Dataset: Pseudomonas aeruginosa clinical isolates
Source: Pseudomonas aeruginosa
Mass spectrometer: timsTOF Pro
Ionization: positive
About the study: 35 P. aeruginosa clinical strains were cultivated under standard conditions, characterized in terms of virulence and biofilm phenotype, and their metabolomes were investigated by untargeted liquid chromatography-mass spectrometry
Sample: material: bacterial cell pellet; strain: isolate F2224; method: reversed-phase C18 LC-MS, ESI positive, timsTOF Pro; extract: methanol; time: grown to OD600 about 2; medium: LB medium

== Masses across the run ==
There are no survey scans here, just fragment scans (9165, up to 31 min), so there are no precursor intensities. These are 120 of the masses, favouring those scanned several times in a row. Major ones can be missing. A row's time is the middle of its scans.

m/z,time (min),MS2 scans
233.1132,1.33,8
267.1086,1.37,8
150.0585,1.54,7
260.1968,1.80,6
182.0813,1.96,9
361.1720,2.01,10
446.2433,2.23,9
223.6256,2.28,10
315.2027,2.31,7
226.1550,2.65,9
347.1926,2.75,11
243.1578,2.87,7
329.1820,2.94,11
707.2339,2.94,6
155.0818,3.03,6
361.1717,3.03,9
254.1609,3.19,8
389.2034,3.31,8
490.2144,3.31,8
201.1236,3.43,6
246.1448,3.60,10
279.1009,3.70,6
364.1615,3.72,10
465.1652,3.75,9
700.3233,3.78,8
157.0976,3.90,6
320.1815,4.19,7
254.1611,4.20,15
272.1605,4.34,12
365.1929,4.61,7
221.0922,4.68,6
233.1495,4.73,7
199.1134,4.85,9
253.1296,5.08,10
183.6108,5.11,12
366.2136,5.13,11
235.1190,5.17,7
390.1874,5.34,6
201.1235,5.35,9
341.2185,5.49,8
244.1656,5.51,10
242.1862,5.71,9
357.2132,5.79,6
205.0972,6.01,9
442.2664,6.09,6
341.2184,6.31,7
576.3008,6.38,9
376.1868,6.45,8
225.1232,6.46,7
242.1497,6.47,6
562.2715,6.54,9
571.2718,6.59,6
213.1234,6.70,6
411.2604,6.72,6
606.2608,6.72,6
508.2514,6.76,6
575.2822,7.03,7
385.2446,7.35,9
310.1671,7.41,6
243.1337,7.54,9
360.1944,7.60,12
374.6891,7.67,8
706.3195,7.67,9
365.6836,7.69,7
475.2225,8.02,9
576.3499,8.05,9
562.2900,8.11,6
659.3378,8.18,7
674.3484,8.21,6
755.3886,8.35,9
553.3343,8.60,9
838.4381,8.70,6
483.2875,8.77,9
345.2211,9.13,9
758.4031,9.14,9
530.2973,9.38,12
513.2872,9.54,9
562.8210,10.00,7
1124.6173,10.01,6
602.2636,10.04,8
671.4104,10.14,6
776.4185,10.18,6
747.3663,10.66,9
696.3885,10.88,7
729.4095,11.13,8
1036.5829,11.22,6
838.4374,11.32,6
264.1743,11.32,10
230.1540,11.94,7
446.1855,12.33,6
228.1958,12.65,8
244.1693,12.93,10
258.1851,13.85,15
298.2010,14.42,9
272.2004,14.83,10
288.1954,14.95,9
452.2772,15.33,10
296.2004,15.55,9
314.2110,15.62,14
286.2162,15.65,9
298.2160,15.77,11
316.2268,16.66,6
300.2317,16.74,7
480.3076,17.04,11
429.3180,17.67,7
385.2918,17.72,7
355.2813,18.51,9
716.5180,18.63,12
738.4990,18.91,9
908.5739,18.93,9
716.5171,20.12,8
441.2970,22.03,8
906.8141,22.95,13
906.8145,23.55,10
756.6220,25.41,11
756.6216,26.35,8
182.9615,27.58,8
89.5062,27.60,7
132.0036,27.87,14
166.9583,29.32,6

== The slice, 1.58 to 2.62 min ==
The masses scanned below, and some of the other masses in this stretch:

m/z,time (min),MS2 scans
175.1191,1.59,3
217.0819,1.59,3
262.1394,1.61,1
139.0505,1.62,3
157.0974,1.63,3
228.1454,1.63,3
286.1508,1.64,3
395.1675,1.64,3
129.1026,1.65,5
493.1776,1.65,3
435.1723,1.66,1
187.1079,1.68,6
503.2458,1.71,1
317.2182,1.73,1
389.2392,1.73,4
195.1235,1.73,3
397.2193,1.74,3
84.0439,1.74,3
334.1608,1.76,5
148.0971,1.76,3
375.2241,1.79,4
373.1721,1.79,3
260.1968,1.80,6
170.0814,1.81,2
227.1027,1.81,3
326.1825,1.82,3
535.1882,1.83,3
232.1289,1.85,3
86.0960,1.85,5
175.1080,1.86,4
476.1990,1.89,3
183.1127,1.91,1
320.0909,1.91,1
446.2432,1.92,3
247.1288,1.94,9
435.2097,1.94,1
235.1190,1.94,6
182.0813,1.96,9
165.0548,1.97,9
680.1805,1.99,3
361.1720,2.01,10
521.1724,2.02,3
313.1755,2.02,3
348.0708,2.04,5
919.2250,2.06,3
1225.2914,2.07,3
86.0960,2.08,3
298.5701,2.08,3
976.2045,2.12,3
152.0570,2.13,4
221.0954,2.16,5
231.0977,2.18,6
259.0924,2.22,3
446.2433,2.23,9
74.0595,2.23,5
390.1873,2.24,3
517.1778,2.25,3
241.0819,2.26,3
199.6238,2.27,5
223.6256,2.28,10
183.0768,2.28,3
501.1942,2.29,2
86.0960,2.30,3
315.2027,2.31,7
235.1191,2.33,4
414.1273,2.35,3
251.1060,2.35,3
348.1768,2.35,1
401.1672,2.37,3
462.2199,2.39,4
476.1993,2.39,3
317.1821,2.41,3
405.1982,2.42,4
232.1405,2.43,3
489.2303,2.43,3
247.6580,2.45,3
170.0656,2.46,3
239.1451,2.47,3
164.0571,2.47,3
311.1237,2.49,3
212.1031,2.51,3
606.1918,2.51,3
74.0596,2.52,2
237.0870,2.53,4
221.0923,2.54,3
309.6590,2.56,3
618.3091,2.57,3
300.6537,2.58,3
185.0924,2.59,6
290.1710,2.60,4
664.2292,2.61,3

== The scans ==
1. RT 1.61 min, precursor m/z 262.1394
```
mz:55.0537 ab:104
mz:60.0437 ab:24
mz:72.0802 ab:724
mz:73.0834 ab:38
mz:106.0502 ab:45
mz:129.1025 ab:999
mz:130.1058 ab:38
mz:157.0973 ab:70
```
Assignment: Ion C10H20N3O5+, likely [M+H]+ of C10H19N3O5; structure open.
Candidates for C10H19N3O5 [M+H]+, with the chance of each:
  Gly-Val-Ser, CC(C)C(NC(=O)CN)C(=O)NC(CO)C(=O)O: 0.23
  Val-Gly-Ser, CC(C)C(N)C(=O)NCC(=O)NC(CO)C(=O)O: 0.06
  other: 0.71
Peak formulas, by exact mass:
  55.0537 C4H7+
  72.0802 C4H10N+
  106.0502 C3H8NO3+
  129.1025 C6H13N2O+
  157.0973 C7H13N2O2+

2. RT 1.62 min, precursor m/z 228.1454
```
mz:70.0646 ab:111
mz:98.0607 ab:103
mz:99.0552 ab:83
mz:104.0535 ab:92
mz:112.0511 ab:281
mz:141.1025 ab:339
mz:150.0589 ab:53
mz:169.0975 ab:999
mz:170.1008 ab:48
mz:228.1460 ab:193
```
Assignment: Ion C9H18N5O2+, likely [M+H]+ of C9H17N5O2; structure open. Likely class: Carboxylic acids and derivatives.
Peak formulas, by exact mass:
  70.0646 C4H8N+
  98.0607 C5H8NO+
  99.0552 C4H7N2O+
  112.0511 C4H6N3O+
  141.1025 C7H13N2O+ (C2H5N3O lost)
  169.0975 C8H13N2O2+ (CH5N3 lost)
  228.1460 C9H18N5O2+ (precursor)

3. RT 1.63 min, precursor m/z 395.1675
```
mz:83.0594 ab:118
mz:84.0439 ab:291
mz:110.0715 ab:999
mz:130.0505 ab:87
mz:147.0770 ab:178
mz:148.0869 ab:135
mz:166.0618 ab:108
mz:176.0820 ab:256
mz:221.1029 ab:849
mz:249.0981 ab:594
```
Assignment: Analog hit: Thyrotropin releasing hormone | N=C(O)C1CCCN1C(=O)C(Cc1cnc[nH]1)N=C(O)C1CCC(O)=N1 | [M+H]+ | delta +31.9898 | +O2. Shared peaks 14, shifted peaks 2. So [M+H]+ of C16H22N6O6. The scaffold is a hypothesis.
Peak formulas, by exact mass:
  84.0439 C4H6NO+
  110.0715 C5H8N3+
  147.0770 C5H11N2O3+
  148.0869 C8H10N3+
  166.0618 C7H8N3O2+
  176.0820 C9H10N3O+
  249.0981 C11H13N4O3+

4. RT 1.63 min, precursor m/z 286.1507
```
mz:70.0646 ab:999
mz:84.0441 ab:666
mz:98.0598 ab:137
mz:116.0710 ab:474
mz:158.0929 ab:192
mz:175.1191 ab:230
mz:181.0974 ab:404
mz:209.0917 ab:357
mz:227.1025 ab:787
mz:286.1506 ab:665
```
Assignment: Ion C11H20N5O4+, likely [M+H]+ of C11H19N5O4; structure open. Likely class: Carboxylic acids and derivatives.
Candidates for C11H19N5O4 [M+H]+, with the chance of each:
  NC(N)=NCCCC(NC(=O)C1CCC(=O)N1)C(=O)O: 0.16
  other: 0.84
Peak formulas, by exact mass:
  70.0646 C4H8N+
  84.0441 C4H6NO+
  98.0598 C5H8NO+
  116.0710 C5H10NO2+
  158.0929 C6H12N3O2+
  175.1191 C6H15N4O2+
  181.0974 C9H13N2O2+
  209.0917 C10H13N2O3+ (CH7N3O lost)
  227.1025 C10H15N2O4+ (CH5N3 lost)
  286.1506 C11H20N5O4+ (precursor)

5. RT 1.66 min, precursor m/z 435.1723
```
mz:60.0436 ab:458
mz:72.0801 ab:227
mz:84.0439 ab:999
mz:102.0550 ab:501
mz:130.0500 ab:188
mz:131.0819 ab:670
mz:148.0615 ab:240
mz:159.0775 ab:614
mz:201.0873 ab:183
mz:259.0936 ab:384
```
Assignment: Ion C16H27N4O10+, likely [M+H]+ of C16H26N4O10; structure open.
Candidates for C16H26N4O10 [M+H]+, with the chance of each:
  CC(NC(=O)C(N)CO)C(=O)NC(CCC(=O)O)C(=O)NC(CCC(=O)O)C(=O)O (in silico): 0.13
  other: 0.87
Peak formulas, by exact mass:
  60.0436 C2H6NO+
  72.0801 C4H10N+
  84.0439 C4H6NO+
  102.0550 C4H8NO2+
  130.0500 C5H8NO3+
  131.0819 C5H11N2O2+
  148.0615 C5H10NO4+
  159.0775 C6H11N2O3+
  201.0873 C8H13N2O4+
  259.0936 C10H15N2O6+

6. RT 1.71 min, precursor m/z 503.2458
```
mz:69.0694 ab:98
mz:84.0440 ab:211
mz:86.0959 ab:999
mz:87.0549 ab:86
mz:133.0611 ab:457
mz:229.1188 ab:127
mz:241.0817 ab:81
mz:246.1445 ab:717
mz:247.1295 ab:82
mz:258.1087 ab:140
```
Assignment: Ion formula C20H35N6O9+; adduct and structure open.
Peak formulas, by exact mass:
  69.0694 C5H9+
  84.0440 C4H6NO+
  86.0959 C5H12N+
  87.0549 C3H7N2O+
  133.0611 C4H9N2O3+
  229.1188 C10H17N2O4+
  241.0817 C10H13N2O5+
  246.1445 C10H20N3O4+
  258.1087 C10H16N3O5+

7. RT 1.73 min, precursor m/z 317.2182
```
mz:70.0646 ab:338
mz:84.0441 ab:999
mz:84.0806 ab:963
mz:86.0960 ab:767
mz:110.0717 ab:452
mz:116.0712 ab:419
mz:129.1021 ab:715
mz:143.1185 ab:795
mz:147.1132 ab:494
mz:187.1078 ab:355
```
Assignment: Ion C14H29N4O4+, likely [M+H]+ of C14H28N4O4; structure open.
Candidates for C14H28N4O4 [M+H]+, with the chance of each:
  leucylglycyllysine, CC(C)CC(N)C(=O)NCC(=O)NC(CCCCN)C(=O)O: 0.09
  isoleucylglycyllysine, CCC(C)C(N)C(=O)NCC(=O)NC(CCCCN)C(=O)O: 0.07
  glycylisoleucyllysine, CCC(C)C(NC(=O)CN)C(=O)NC(CCCCN)C(=O)O: 0.04
  other: 0.80
Peak formulas, by exact mass:
  70.0646 C4H8N+
  84.0441 C4H6NO+
  84.0806 C5H10N+
  86.0960 C5H12N+
  110.0717 C5H8N3+
  116.0712 C5H10NO2+
  129.1021 C6H13N2O+
  143.1185 C7H15N2O+
  147.1132 C6H15N2O2+
  187.1078 C8H15N2O3+

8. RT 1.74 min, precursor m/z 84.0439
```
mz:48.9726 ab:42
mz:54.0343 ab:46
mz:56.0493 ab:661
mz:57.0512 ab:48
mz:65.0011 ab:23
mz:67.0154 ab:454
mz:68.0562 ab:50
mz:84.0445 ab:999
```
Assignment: Ion formula C4H6NO+; adduct and structure open. Possibly formed in the source.
Peak formulas, by exact mass:
  54.0343 C3H4N+ (CH2O lost)
  56.0493 C3H6N+ (CO lost)
  84.0445 C4H6NO+ (precursor)

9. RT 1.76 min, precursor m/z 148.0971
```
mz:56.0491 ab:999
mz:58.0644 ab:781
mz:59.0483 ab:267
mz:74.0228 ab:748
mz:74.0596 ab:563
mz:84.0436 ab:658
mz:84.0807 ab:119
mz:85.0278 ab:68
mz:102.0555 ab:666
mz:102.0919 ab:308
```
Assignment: Ion formula C6H14NO3+; adduct and structure open. This scan alone may not settle the call.
Peak formulas, by exact mass:
  56.0491 C3H6N+ (C3H8O3 lost)
  58.0644 C3H8N+ (C3H6O3 lost)
  59.0483 C3H7O+ (C3H7NO2 lost)
  74.0596 C3H8NO+ (C3H6O2 lost)
  84.0436 C4H6NO+
  84.0807 C5H10N+ (CH2O2 + H2O lost)
  85.0278 C4H5O2+
  102.0555 C4H8NO2+ (C2H6O lost)
  102.0919 C5H12NO+ (CH2O2 lost)

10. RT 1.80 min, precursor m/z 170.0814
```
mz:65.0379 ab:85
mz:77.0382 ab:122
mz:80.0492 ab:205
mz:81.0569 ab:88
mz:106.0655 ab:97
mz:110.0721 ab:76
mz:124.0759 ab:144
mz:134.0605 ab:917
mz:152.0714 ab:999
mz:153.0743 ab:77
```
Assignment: Ion C8H12NO3+, likely [M+H]+ of C8H11NO3; structure open.
Candidates for C8H11NO3 [M+H]+, with the chance of each:
  pyridoxine, Cc1ncc(CO)c(CO)c1O: 0.49
  5,6-bis(hydroxymethyl)-2-methylpyridin-3-ol, Cc1nc(CO)c(CO)cc1O: 0.08
  2,5-bis(hydroxymethyl)-4-methylpyridin-3-ol, Cc1c(CO)cnc(CO)c1O: 0.04
  3,5-bis(hydroxymethyl)-6-methyl-1H-pyridin-2-one, Cc1[nH]c(=O)c(CO)cc1CO: 0.04
  [4,5-bis(hydroxymethyl)-3-pyridinyl]methanol, OCc1cncc(CO)c1CO: 0.04
  other: 0.31
Peak formulas, by exact mass:
  65.0379 C5H5+
  77.0382 C6H5+ (C2H7NO3 lost)
  80.0492 C5H6N+ (C3H6O3 lost)
  106.0655 C7H8N+ (CH2O2 + H2O lost)
  124.0759 C7H10NO+ (CH2O2 lost)
  134.0605 C8H8NO+ (2 H2O lost)
  152.0714 C8H10NO2+ (H2O lost)

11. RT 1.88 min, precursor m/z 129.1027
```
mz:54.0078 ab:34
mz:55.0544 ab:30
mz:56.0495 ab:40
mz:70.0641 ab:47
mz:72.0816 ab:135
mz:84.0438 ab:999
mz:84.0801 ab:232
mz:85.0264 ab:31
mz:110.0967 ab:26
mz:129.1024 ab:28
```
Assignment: Ion formula C6H13N2O+; adduct and structure open. Possibly formed in the source.
Peak formulas, by exact mass:
  56.0495 C3H6N+ (C3H7NO lost)
  72.0816 C4H10N+ (C2H3NO lost)
  84.0438 C4H6NO+ (C2H7N lost)
  84.0801 C5H10N+ (CH3NO lost)
  129.1024 C6H13N2O+ (precursor)

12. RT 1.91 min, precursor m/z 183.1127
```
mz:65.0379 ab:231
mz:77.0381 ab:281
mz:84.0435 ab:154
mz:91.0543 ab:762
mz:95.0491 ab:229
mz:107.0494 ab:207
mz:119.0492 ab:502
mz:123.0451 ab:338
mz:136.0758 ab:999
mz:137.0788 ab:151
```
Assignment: Ion formula C9H15N2O2+; adduct and structure open. Possibly formed in the source.
Peak formulas, by exact mass:
  65.0379 C5H5+
  77.0381 C6H5+
  91.0543 C7H7+ (C2H8N2O2 lost)
  95.0491 C6H7O+ (C3H8N2O lost)
  107.0494 C7H7O+ (C2H8N2O lost)
  119.0492 C8H7O+
  123.0451 C7H7O2+ (C2H8N2 lost)
  136.0758 C8H10NO+ (CH5NO lost)

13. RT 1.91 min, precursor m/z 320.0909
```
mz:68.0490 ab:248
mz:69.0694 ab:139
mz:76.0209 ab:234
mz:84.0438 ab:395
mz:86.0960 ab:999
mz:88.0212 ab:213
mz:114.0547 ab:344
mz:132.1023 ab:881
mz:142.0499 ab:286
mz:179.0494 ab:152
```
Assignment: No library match. Tentative formulas, best first: C19H14NO4+ 0.47; C11H18N3O6S+ 0.20. Fragments with one fitting formula: 142.0499 C6H8NO3+, 132.1023 C6H14NO2+, 114.0547 C5H8NO2+, 86.0960 C5H12N+, 84.0438 C4H6NO+, 69.0694 C5H9+, 68.0490 C4H6N+. Commonly read as 86.0960 (leucine or isoleucine immonium), 84.0438 (glutamate or glutamine fragment), though other structures fit.

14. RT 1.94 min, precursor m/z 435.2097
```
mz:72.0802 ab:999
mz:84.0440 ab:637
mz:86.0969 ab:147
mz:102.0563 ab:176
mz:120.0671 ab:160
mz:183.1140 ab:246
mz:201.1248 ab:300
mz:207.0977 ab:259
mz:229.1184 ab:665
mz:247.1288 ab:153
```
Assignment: Ion C17H31N4O9+, likely [M+H]+ of C17H30N4O9; structure open. Likely class: Polypeptides.
Peak formulas, by exact mass:
  72.0802 C4H10N+
  84.0440 C4H6NO+
  86.0969 C5H12N+
  183.1140 C9H15N2O2+
  207.0977 C7H15N2O5+
  229.1184 C10H17N2O4+
  247.1288 C10H19N2O5+

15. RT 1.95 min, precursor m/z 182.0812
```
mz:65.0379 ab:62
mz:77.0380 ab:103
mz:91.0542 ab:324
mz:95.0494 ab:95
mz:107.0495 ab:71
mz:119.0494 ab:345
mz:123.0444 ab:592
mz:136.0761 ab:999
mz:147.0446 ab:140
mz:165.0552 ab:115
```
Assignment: [M+H]+ of Tyrosine (C9H11NO3); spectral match. NC(Cc1ccc(O)cc1)C(=O)O A positional isomer or stereoisomer could give the same spectrum.
Peak formulas, by exact mass:
  65.0379 C5H5+
  77.0380 C6H5+
  91.0542 C7H7+ (C2H5NO3 lost)
  95.0494 C6H7O+ (C3H5NO2 lost)
  107.0495 C7H7O+ (C2H5NO2 lost)
  119.0494 C8H7O+ (CH5NO2 lost)
  123.0444 C7H7O2+ (C2H5NO lost)
  136.0761 C8H10NO+ (CH2O2 lost)
  147.0446 C9H7O2+ (H2O + NH3 lost)
  165.0552 C9H9O3+ (NH3 lost)

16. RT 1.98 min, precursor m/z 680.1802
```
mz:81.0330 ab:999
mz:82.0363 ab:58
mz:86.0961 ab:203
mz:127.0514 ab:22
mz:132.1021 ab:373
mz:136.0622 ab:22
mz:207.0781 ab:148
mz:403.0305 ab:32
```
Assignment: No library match. No formula scored well. Fragments with one fitting formula: 132.1021 C6H14NO2+, 86.0961 C5H12N+. Commonly read as 86.0961 (leucine or isoleucine immonium), though other structures fit.

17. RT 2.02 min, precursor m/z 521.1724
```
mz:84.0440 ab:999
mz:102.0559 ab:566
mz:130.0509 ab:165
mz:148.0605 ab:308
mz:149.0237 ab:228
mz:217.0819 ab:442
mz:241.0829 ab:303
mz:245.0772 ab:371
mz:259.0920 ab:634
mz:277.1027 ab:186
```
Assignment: Ion C19H29N4O13+, likely [M+H]+ of C19H28N4O13; structure open. Likely class: Polypeptides.
Candidates for C19H28N4O13 [M+H]+, with the chance of each:
  NC(CC(=O)O)C(=O)NC(CCC(=O)O)C(=O)NC(CCC(=O)O)C(=O)NC(CCC(=O)O)C(=O)O (in silico): 0.07
  NC(CC(=O)NC(CCC(=O)O)C(=O)NC(CCC(=O)O)C(=O)NC(CCC(=O)O)C(=O)O)C(=O)O (in silico): 0.03
  other: 0.90
Peak formulas, by exact mass:
  84.0440 C4H6NO+
  102.0559 C4H8NO2+
  130.0509 C5H8NO3+
  148.0605 C5H10NO4+
  149.0237 C8H5O3+
  217.0819 C8H13N2O5+
  241.0829 C10H13N2O5+
  245.0772 C9H13N2O6+
  259.0920 C10H15N2O6+
  277.1027 C10H17N2O7+

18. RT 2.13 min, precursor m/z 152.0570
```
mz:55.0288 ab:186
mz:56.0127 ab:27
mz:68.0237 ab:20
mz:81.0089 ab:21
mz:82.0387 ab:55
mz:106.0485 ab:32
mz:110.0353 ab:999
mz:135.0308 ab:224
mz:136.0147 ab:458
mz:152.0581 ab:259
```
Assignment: Ion formula C5H6N5O+; adduct and structure open.
Peak formulas, by exact mass:
  55.0288 C2H3N2+ (C3H3N3O lost)
  110.0353 C4H4N3O+ (CH2N2 lost)
  135.0308 C5H3N4O+ (NH3 lost)
  152.0581 C5H6N5O+ (precursor)

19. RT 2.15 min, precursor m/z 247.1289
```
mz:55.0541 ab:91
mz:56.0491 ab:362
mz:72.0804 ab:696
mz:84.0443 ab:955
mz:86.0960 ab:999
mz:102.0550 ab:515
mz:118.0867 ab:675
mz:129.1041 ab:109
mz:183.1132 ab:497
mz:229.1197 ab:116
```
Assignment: [M+H]+ of C10H18N2O5; a weak lead is H-glu-val-oh, CC(C)C(NC(=O)C(N)CCC(=O)O)C(=O)O or something close to it. Likely class: Carboxylic acids and derivatives.
Candidates for C10H18N2O5 [M+H]+, with the chance of each:
  H-glu-val-oh, CC(C)C(NC(=O)C(N)CCC(=O)O)C(=O)O: 0.42
  gamma-glutamylvaline, CC(C)C(NC(=O)CCC(N)C(=O)O)C(=O)O: 0.05
  other: 0.53
Peak formulas, by exact mass:
  55.0541 C4H7+
  56.0491 C3H6N+
  72.0804 C4H10N+
  84.0443 C4H6NO+
  86.0960 C5H12N+
  102.0550 C4H8NO2+
  118.0867 C5H12NO2+
  183.1132 C9H15N2O2+ (CH2O2 + H2O lost)
  229.1197 C10H17N2O4+ (H2O lost)

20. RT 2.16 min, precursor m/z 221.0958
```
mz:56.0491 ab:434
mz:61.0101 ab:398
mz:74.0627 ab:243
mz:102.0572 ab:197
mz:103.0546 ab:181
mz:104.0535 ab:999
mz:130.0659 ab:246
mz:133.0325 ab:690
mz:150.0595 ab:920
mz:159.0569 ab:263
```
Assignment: Ion C8H17N2O3S+, likely [M+H]+ of C8H16N2O3S; structure open.
Candidates for C8H16N2O3S [M+H]+, with the chance of each:
  Alanyl-methionine, CSCCC(NC(=O)C(C)N)C(=O)O: 0.38
  2-(3-aminopropanoylamino)-4-methylsulfanylbutanoic acid, CSCCC(NC(=O)CCN)C(=O)O: 0.10
  2-(ethylcarbamoylamino)-4-methylsulfanylbutanoic acid, CCNC(=O)NC(CCSC)C(=O)O: 0.03
  other: 0.49
Peak formulas, by exact mass:
  56.0491 C3H6N+
  61.0101 C2H5S+
  103.0546 C8H7+
  104.0535 C4H10NS+
  133.0325 C5H9O2S+ (C3H8N2O lost)
  150.0595 C5H12NO2S+ (C3H5NO lost)

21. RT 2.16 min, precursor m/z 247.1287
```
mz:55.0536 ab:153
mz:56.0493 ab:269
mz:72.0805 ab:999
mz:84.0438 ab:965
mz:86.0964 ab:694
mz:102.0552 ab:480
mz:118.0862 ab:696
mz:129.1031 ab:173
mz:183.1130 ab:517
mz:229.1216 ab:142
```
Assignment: [M+H]+ of C10H18N2O5; a weak lead is H-glu-val-oh, CC(C)C(NC(=O)C(N)CCC(=O)O)C(=O)O or something close to it.
Peak formulas, by exact mass:
  55.0536 C4H7+
  56.0493 C3H6N+
  72.0805 C4H10N+
  84.0438 C4H6NO+
  86.0964 C5H12N+
  102.0552 C4H8NO2+
  118.0862 C5H12NO2+
  129.1031 C6H13N2O+
  183.1130 C9H15N2O2+ (CH2O2 + H2O lost)

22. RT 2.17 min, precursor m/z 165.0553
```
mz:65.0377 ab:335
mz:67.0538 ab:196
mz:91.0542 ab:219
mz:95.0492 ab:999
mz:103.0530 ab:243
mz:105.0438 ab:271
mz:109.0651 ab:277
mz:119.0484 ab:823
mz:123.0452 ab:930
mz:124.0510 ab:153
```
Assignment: This mass peaks at the same time as that of scan 15, and the two masses fit one molecule, C9H11NO3, as [M+H]+ there and [M+H-NH3]+ here. Going by this scan only: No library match. No formula scored well. Precursor loses C2H2O to 123.0452, C2H2O3 to 91.0542. Fragments with one fitting formula: 109.0651 C7H9O+, 91.0542 C7H7+, 67.0538 C5H7+. Commonly read as 91.0542 (benzyl or tropylium), though other structures fit.

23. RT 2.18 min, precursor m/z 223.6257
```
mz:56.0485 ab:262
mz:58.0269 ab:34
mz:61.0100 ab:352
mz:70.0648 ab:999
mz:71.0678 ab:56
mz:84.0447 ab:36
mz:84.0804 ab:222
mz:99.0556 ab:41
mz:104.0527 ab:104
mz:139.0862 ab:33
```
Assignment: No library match. No formula scored well.

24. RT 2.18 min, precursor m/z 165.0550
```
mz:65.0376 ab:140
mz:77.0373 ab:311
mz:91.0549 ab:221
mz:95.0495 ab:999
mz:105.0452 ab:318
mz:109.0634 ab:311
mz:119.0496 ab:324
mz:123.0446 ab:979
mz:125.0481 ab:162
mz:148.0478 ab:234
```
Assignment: This mass peaks at the same time as that of scan 15, and together they fit one molecule, C9H11NO3, as [M+H]+ there and [M+H-NH3]+ here. So this ion is probably C9H9O3+.
Peak formulas, by exact mass:
  91.0549 C7H7+ (C2H2O3 lost)
  95.0495 C6H7O+ (C3H2O2 lost)
  119.0496 C8H7O+ (CH2O2 lost)
  123.0446 C7H7O2+ (C2H2O lost)

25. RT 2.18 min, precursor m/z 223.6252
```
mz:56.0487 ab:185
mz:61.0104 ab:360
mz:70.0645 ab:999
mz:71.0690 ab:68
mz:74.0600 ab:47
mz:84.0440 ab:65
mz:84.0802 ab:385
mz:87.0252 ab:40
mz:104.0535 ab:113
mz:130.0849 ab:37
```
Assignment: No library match. No formula scored well.

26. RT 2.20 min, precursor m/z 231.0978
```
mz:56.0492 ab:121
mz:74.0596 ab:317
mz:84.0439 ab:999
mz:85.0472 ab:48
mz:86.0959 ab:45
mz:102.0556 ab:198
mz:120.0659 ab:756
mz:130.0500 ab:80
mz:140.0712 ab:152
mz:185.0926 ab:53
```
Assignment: Ion formula C9H15N2O5+; adduct and structure open.
Candidates, with the chance of each:
  CC(O)C(NC(=O)C1CCC(=O)N1)C(=O)O as [M+H]+: 0.25
  Glu-Thr, CC(O)C(NC(=O)C(N)CCC(=O)O)C(=O)O as [M+H-H2O]+: 0.20
  gamma-glutamylthreonine, CC(O)C(NC(=O)CCC(N)C(=O)O)C(=O)O as [M+H-H2O]+: 0.04
  other: 0.51
Peak formulas, by exact mass:
  56.0492 C3H6N+
  74.0596 C3H8NO+
  84.0439 C4H6NO+
  86.0959 C5H12N+
  102.0556 C4H8NO2+
  120.0659 C4H10NO3+
  130.0500 C5H8NO3+
  140.0712 C7H10NO2+ (C2H5NO3 lost)
  185.0926 C8H13N2O3+ (CH2O2 lost)

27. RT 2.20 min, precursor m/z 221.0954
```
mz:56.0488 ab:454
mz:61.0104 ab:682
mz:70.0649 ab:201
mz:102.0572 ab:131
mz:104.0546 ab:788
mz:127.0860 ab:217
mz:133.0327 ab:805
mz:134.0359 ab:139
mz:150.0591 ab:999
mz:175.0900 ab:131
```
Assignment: [M+H]+ of C8H16N2O3S; probably Alanyl-methionine, CSCCC(NC(=O)C(C)N)C(=O)O or a near isomer.
Peak formulas, by exact mass:
  56.0488 C3H6N+
  61.0104 C2H5S+
  70.0649 C4H8N+
  127.0860 C6H11N2O+ (C2H6O2S lost)
  133.0327 C5H9O2S+ (C3H8N2O lost)
  150.0591 C5H12NO2S+ (C3H5NO lost)
  175.0900 C7H15N2OS+ (CH2O2 lost)

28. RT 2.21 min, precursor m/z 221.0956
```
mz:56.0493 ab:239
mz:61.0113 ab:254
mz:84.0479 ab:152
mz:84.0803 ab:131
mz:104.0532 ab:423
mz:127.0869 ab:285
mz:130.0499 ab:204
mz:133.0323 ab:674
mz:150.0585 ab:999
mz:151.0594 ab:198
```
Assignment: [M+H]+ of C8H16N2O3S; probably Alanyl-methionine, CSCCC(NC(=O)C(C)N)C(=O)O or a near isomer.
Peak formulas, by exact mass:
  56.0493 C3H6N+
  61.0113 C2H5S+
  84.0803 C5H10N+
  104.0532 C4H10NS+
  127.0869 C6H11N2O+ (C2H6O2S lost)
  130.0499 C5H8NO3+ (C3H9NS lost)
  133.0323 C5H9O2S+ (C3H8N2O lost)
  150.0585 C5H12NO2S+ (C3H5NO lost)

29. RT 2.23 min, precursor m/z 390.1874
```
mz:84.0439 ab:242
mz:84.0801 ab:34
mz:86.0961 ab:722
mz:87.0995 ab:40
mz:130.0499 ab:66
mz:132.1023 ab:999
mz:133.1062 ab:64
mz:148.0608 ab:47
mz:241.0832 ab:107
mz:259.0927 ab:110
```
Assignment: [M+H]+ of C16H27N3O8; a weak lead is Glu-Glu-Ile, CCC(C)C(NC(=O)C(CCC(=O)O)NC(=O)C(N)CCC(=O)O)C(=O)O or something close to it.
Candidates for C16H27N3O8 [M+H]+, with the chance of each:
  Glu-Glu-Ile, CCC(C)C(NC(=O)C(CCC(=O)O)NC(=O)C(N)CCC(=O)O)C(=O)O: 0.30
  Glu-Glu-Leu, CC(C)CC(NC(=O)C(CCC(=O)O)NC(=O)C(N)CCC(=O)O)C(=O)O: 0.10
  Glu-Ile-Glu, CCC(C)C(NC(=O)C(N)CCC(=O)O)C(=O)NC(CCC(=O)O)C(=O)O: 0.03
  other: 0.57
Peak formulas, by exact mass:
  84.0439 C4H6NO+
  86.0961 C5H12N+
  130.0499 C5H8NO3+
  132.1023 C6H14NO2+
  148.0608 C5H10NO4+
  241.0832 C10H13N2O5+
  259.0927 C10H15N2O6+

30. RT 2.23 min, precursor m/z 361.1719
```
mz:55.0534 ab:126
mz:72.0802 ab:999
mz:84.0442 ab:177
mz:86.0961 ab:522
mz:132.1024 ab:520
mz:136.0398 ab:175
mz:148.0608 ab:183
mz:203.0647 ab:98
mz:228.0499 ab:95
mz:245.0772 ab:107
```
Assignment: [M+H]+ of C14H24N4O7; a weak lead is Val-Asn-Glu, CC(C)C(N)C(=O)NC(CC(N)=O)C(=O)NC(CCC(=O)O)C(=O)O or something close to it.
Candidates for C14H24N4O7 [M+H]+, with the chance of each:
  Val-Asn-Glu, CC(C)C(N)C(=O)NC(CC(N)=O)C(=O)NC(CCC(=O)O)C(=O)O: 0.42
  other: 0.58
Peak formulas, by exact mass:
  55.0534 C4H7+
  72.0802 C4H10N+
  84.0442 C4H6NO+
  86.0961 C5H12N+
  132.1024 C6H14NO2+
  136.0398 C7H6NO2+
  148.0608 C5H10NO4+
  228.0499 C9H10NO6+
  245.0772 C9H13N2O6+

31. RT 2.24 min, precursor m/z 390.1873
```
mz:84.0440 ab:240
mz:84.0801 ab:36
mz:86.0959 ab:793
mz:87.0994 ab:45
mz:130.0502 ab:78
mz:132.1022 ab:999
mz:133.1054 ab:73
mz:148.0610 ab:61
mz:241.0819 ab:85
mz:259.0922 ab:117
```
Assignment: [M+H]+ of C16H27N3O8; a weak lead is Glu-Glu-Ile, CCC(C)C(NC(=O)C(CCC(=O)O)NC(=O)C(N)CCC(=O)O)C(=O)O or something close to it.
Candidates for C16H27N3O8 [M+H]+, with the chance of each:
  Glu-Glu-Ile, CCC(C)C(NC(=O)C(CCC(=O)O)NC(=O)C(N)CCC(=O)O)C(=O)O: 0.30
  Glu-Glu-Leu, CC(C)CC(NC(=O)C(CCC(=O)O)NC(=O)C(N)CCC(=O)O)C(=O)O: 0.10
  Glu-Ile-Glu, CCC(C)C(NC(=O)C(N)CCC(=O)O)C(=O)NC(CCC(=O)O)C(=O)O: 0.03
  other: 0.57
Peak formulas, by exact mass:
  84.0440 C4H6NO+
  86.0959 C5H12N+
  130.0502 C5H8NO3+
  132.1022 C6H14NO2+
  148.0610 C5H10NO4+
  241.0819 C10H13N2O5+
  259.0922 C10H15N2O6+

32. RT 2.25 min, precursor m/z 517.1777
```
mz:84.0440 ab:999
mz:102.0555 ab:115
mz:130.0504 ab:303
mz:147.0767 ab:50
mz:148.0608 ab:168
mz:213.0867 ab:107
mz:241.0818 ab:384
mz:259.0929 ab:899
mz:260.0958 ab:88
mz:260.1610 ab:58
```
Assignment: Ion formula C20H29N4O12+; adduct and structure open.
Peak formulas, by exact mass:
  84.0440 C4H6NO+
  102.0555 C4H8NO2+
  130.0504 C5H8NO3+
  147.0767 C5H11N2O3+
  148.0608 C5H10NO4+
  213.0867 C9H13N2O4+
  241.0818 C10H13N2O5+
  259.0929 C10H15N2O6+
  260.1610 C11H22N3O4+

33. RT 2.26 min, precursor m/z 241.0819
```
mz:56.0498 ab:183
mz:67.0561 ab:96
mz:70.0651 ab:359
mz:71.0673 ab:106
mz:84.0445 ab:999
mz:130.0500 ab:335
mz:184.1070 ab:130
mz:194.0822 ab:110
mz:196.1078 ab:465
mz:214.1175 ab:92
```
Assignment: Best ion formula, uncertain: C10H13N2O5+.
Peak formulas, by exact mass:
  56.0498 C3H6N+
  70.0651 C4H8N+
  84.0445 C4H6NO+
  130.0500 C5H8NO3+

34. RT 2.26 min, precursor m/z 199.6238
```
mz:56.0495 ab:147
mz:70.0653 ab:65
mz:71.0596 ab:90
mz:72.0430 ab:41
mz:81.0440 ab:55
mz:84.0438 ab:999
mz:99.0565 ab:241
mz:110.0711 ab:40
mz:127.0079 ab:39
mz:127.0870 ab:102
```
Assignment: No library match. No formula scored well.

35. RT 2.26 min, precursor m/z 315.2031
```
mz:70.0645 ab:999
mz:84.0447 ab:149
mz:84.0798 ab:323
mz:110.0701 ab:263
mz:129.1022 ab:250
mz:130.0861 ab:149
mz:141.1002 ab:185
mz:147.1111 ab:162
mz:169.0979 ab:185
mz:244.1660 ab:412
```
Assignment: [M+H]+ of C14H26N4O4; a weak lead is alanylprolyllysine, CC(N)C(=O)N1CCCC1C(=O)NC(CCCCN)C(=O)O or something close to it.
Candidates for C14H26N4O4 [M+H]+, with the chance of each:
  alanylprolyllysine, CC(N)C(=O)N1CCCC1C(=O)NC(CCCCN)C(=O)O: 0.32
  prolylalanyllysine, CC(NC(=O)C1CCCN1)C(=O)NC(CCCCN)C(=O)O: 0.13
  Pro-Lys-Ala, CC(NC(=O)C(CCCCN)NC(=O)C1CCCN1)C(=O)O: 0.09
  Lys-Pro-Ala, CC(NC(=O)C1CCCN1C(=O)C(N)CCCCN)C(=O)O: 0.03
  CNCC(=O)N1CCCC1C(=O)NC(CCCCN)C(=O)O (in silico): 0.03
  other: 0.40
Peak formulas, by exact mass:
  70.0645 C4H8N+
  84.0447 C4H6NO+
  129.1022 C6H13N2O+
  130.0861 C6H12NO2+
  169.0979 C8H13N2O2+
  244.1660 C11H22N3O3+ (C3H5NO lost)

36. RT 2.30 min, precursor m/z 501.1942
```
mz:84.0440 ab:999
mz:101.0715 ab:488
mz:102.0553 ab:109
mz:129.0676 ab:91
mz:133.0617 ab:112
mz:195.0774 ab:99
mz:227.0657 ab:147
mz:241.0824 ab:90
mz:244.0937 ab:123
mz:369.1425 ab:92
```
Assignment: Ion C19H29N6O10+, likely [M+H]+ of C19H28N6O10; structure open.
Candidates for C19H28N6O10 [M+H]+, with the chance of each:
  NC(=O)CCC(NC(=O)C(CCC(=O)O)NC(=O)C1CCC(=O)N1)C(=O)NC(CC(N)=O)C(=O)O (in silico): 0.22
  other: 0.78
Peak formulas, by exact mass:
  84.0440 C4H6NO+
  101.0715 C4H9N2O+
  102.0553 C4H8NO2+
  133.0617 C4H9N2O3+
  195.0774 C9H11N2O3+
  227.0657 C9H11N2O5+
  244.0937 C9H14N3O5+

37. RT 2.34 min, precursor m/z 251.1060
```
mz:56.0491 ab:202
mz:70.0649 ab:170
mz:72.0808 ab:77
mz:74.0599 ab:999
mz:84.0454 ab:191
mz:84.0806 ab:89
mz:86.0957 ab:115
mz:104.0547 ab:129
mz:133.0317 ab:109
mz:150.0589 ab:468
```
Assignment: Formula C9H18N2O4S, ion [M+H]+. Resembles Thr-Met (CSCCC(NC(=O)C(N)C(C)O)C(=O)O) but not peak for peak; possibly an isomer.
Peak formulas, by exact mass:
  56.0491 C3H6N+
  70.0649 C4H8N+
  72.0808 C4H10N+
  74.0599 C3H8NO+
  84.0454 C4H6NO+
  84.0806 C5H10N+
  86.0957 C5H12N+
  133.0317 C5H9O2S+
  150.0589 C5H12NO2S+

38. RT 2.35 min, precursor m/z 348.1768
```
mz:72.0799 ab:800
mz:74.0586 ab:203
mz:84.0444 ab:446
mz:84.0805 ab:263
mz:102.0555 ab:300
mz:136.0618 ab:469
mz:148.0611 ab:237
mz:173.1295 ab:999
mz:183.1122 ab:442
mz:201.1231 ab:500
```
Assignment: Ion C14H26N3O7+, likely [M+H]+ of C14H25N3O7; structure open. This scan alone may not settle the call.
Peak formulas, by exact mass:
  72.0799 C4H10N+
  84.0444 C4H6NO+
  84.0805 C5H10N+
  102.0555 C4H8NO2+
  148.0611 C5H10NO4+
  173.1295 C8H17N2O2+
  183.1122 C9H15N2O2+
  201.1231 C9H17N2O3+

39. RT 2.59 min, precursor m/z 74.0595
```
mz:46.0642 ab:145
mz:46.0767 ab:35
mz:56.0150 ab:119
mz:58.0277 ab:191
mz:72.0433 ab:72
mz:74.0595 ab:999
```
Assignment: Ion formula C3H8NO+; adduct and structure open. Possibly formed in the source.

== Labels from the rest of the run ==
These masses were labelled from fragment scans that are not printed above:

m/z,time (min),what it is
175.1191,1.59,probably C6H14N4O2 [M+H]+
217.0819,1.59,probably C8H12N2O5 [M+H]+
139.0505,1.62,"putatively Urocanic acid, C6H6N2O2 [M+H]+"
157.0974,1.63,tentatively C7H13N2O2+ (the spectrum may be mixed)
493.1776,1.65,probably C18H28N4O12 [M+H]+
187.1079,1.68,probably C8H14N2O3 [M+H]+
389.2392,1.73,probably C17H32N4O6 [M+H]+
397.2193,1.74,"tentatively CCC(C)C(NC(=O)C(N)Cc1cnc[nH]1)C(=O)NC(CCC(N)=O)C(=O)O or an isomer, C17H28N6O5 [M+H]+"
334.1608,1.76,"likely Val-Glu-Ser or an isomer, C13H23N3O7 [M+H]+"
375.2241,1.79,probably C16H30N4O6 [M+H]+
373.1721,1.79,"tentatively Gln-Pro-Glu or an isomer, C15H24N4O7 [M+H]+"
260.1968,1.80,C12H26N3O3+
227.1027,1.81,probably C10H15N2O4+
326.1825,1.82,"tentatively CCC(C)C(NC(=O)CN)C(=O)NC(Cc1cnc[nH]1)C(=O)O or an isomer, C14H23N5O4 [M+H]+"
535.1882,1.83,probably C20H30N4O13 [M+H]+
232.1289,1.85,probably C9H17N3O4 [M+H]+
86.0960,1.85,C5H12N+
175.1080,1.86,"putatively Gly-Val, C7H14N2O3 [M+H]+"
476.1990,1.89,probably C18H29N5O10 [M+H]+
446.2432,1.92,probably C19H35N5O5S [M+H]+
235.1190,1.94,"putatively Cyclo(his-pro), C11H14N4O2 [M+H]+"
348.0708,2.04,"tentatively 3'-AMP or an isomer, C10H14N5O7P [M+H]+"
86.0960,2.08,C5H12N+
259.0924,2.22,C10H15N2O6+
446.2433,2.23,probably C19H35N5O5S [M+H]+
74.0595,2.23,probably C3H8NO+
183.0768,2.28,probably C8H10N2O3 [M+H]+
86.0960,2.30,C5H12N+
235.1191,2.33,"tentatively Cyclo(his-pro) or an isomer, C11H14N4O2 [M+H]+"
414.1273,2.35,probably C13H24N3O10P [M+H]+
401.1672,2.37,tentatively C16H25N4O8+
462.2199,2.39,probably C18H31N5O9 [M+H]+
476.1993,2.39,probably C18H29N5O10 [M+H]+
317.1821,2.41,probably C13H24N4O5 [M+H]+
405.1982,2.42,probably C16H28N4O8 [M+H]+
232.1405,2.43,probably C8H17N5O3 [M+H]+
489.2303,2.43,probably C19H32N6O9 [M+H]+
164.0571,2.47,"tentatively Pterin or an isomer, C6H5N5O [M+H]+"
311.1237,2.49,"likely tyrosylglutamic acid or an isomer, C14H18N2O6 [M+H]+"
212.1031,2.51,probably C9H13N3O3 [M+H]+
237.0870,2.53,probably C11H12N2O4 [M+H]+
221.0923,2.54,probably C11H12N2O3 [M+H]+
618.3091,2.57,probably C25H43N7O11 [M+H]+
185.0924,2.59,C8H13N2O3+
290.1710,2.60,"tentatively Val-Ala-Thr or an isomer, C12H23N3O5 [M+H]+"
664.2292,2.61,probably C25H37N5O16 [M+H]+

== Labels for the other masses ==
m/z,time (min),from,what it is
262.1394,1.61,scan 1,probably C10H19N3O5 [M+H]+
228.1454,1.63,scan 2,probably C9H17N5O2 [M+H]+
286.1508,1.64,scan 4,probably C11H19N5O4 [M+H]+
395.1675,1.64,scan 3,probably C16H22N6O6 [M+H]+
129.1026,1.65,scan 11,C6H13N2O+
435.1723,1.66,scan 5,probably C16H26N4O10 [M+H]+
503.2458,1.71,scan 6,C20H35N6O9+
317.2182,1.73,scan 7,probably C14H28N4O4 [M+H]+
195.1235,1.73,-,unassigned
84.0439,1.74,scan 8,probably C4H6NO+
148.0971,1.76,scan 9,probably C6H14NO3+
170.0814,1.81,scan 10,probably C8H11NO3 [M+H]+
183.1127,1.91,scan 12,C9H15N2O2+
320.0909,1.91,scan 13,unassigned
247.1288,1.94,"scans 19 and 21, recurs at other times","tentatively H-glu-val-oh or an isomer, C10H18N2O5 [M+H]+ (perhaps background, or a peak's tail)"
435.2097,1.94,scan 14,probably C17H30N4O9 [M+H]+
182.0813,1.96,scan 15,"putatively Tyrosine, C9H11NO3 [M+H]+"
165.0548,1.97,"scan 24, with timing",probably [M+H-NH3]+ of the molecule that gives 182.0813 (putatively Tyrosine)
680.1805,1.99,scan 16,unassigned
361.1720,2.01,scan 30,"tentatively Val-Asn-Glu or an isomer, C14H24N4O7 [M+H]+"
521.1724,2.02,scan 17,probably C19H28N4O13 [M+H]+
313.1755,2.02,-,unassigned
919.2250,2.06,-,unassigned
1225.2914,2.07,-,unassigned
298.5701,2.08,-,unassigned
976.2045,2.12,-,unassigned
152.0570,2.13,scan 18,C5H6N5O+
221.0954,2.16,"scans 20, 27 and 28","likely Alanyl-methionine or an isomer, C8H16N2O3S [M+H]+"
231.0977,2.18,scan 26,C9H15N2O5+
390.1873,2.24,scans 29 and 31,"tentatively Glu-Glu-Ile or an isomer, C16H27N3O8 [M+H]+"
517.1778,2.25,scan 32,C20H29N4O12+
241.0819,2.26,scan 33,tentatively C10H13N2O5+
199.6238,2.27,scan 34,unassigned
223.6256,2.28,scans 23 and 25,unassigned
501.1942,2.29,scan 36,probably C19H28N6O10 [M+H]+
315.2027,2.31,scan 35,"tentatively alanylprolyllysine or an isomer, C14H26N4O4 [M+H]+"
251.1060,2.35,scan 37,"tentatively Thr-Met or an isomer, C9H18N2O4S [M+H]+"
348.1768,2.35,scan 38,probably C14H25N3O7 [M+H]+
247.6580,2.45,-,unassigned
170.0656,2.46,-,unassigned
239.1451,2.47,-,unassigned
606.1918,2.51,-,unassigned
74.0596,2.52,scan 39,probably C3H8NO+
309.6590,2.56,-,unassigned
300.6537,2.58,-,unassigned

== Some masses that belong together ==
- At 1.96 min, 2 masses probably come from one molecule, putatively Tyrosine (C9H11NO3): 182.0813 [M+H]+ and 165.0548 [M+H-NH3]+.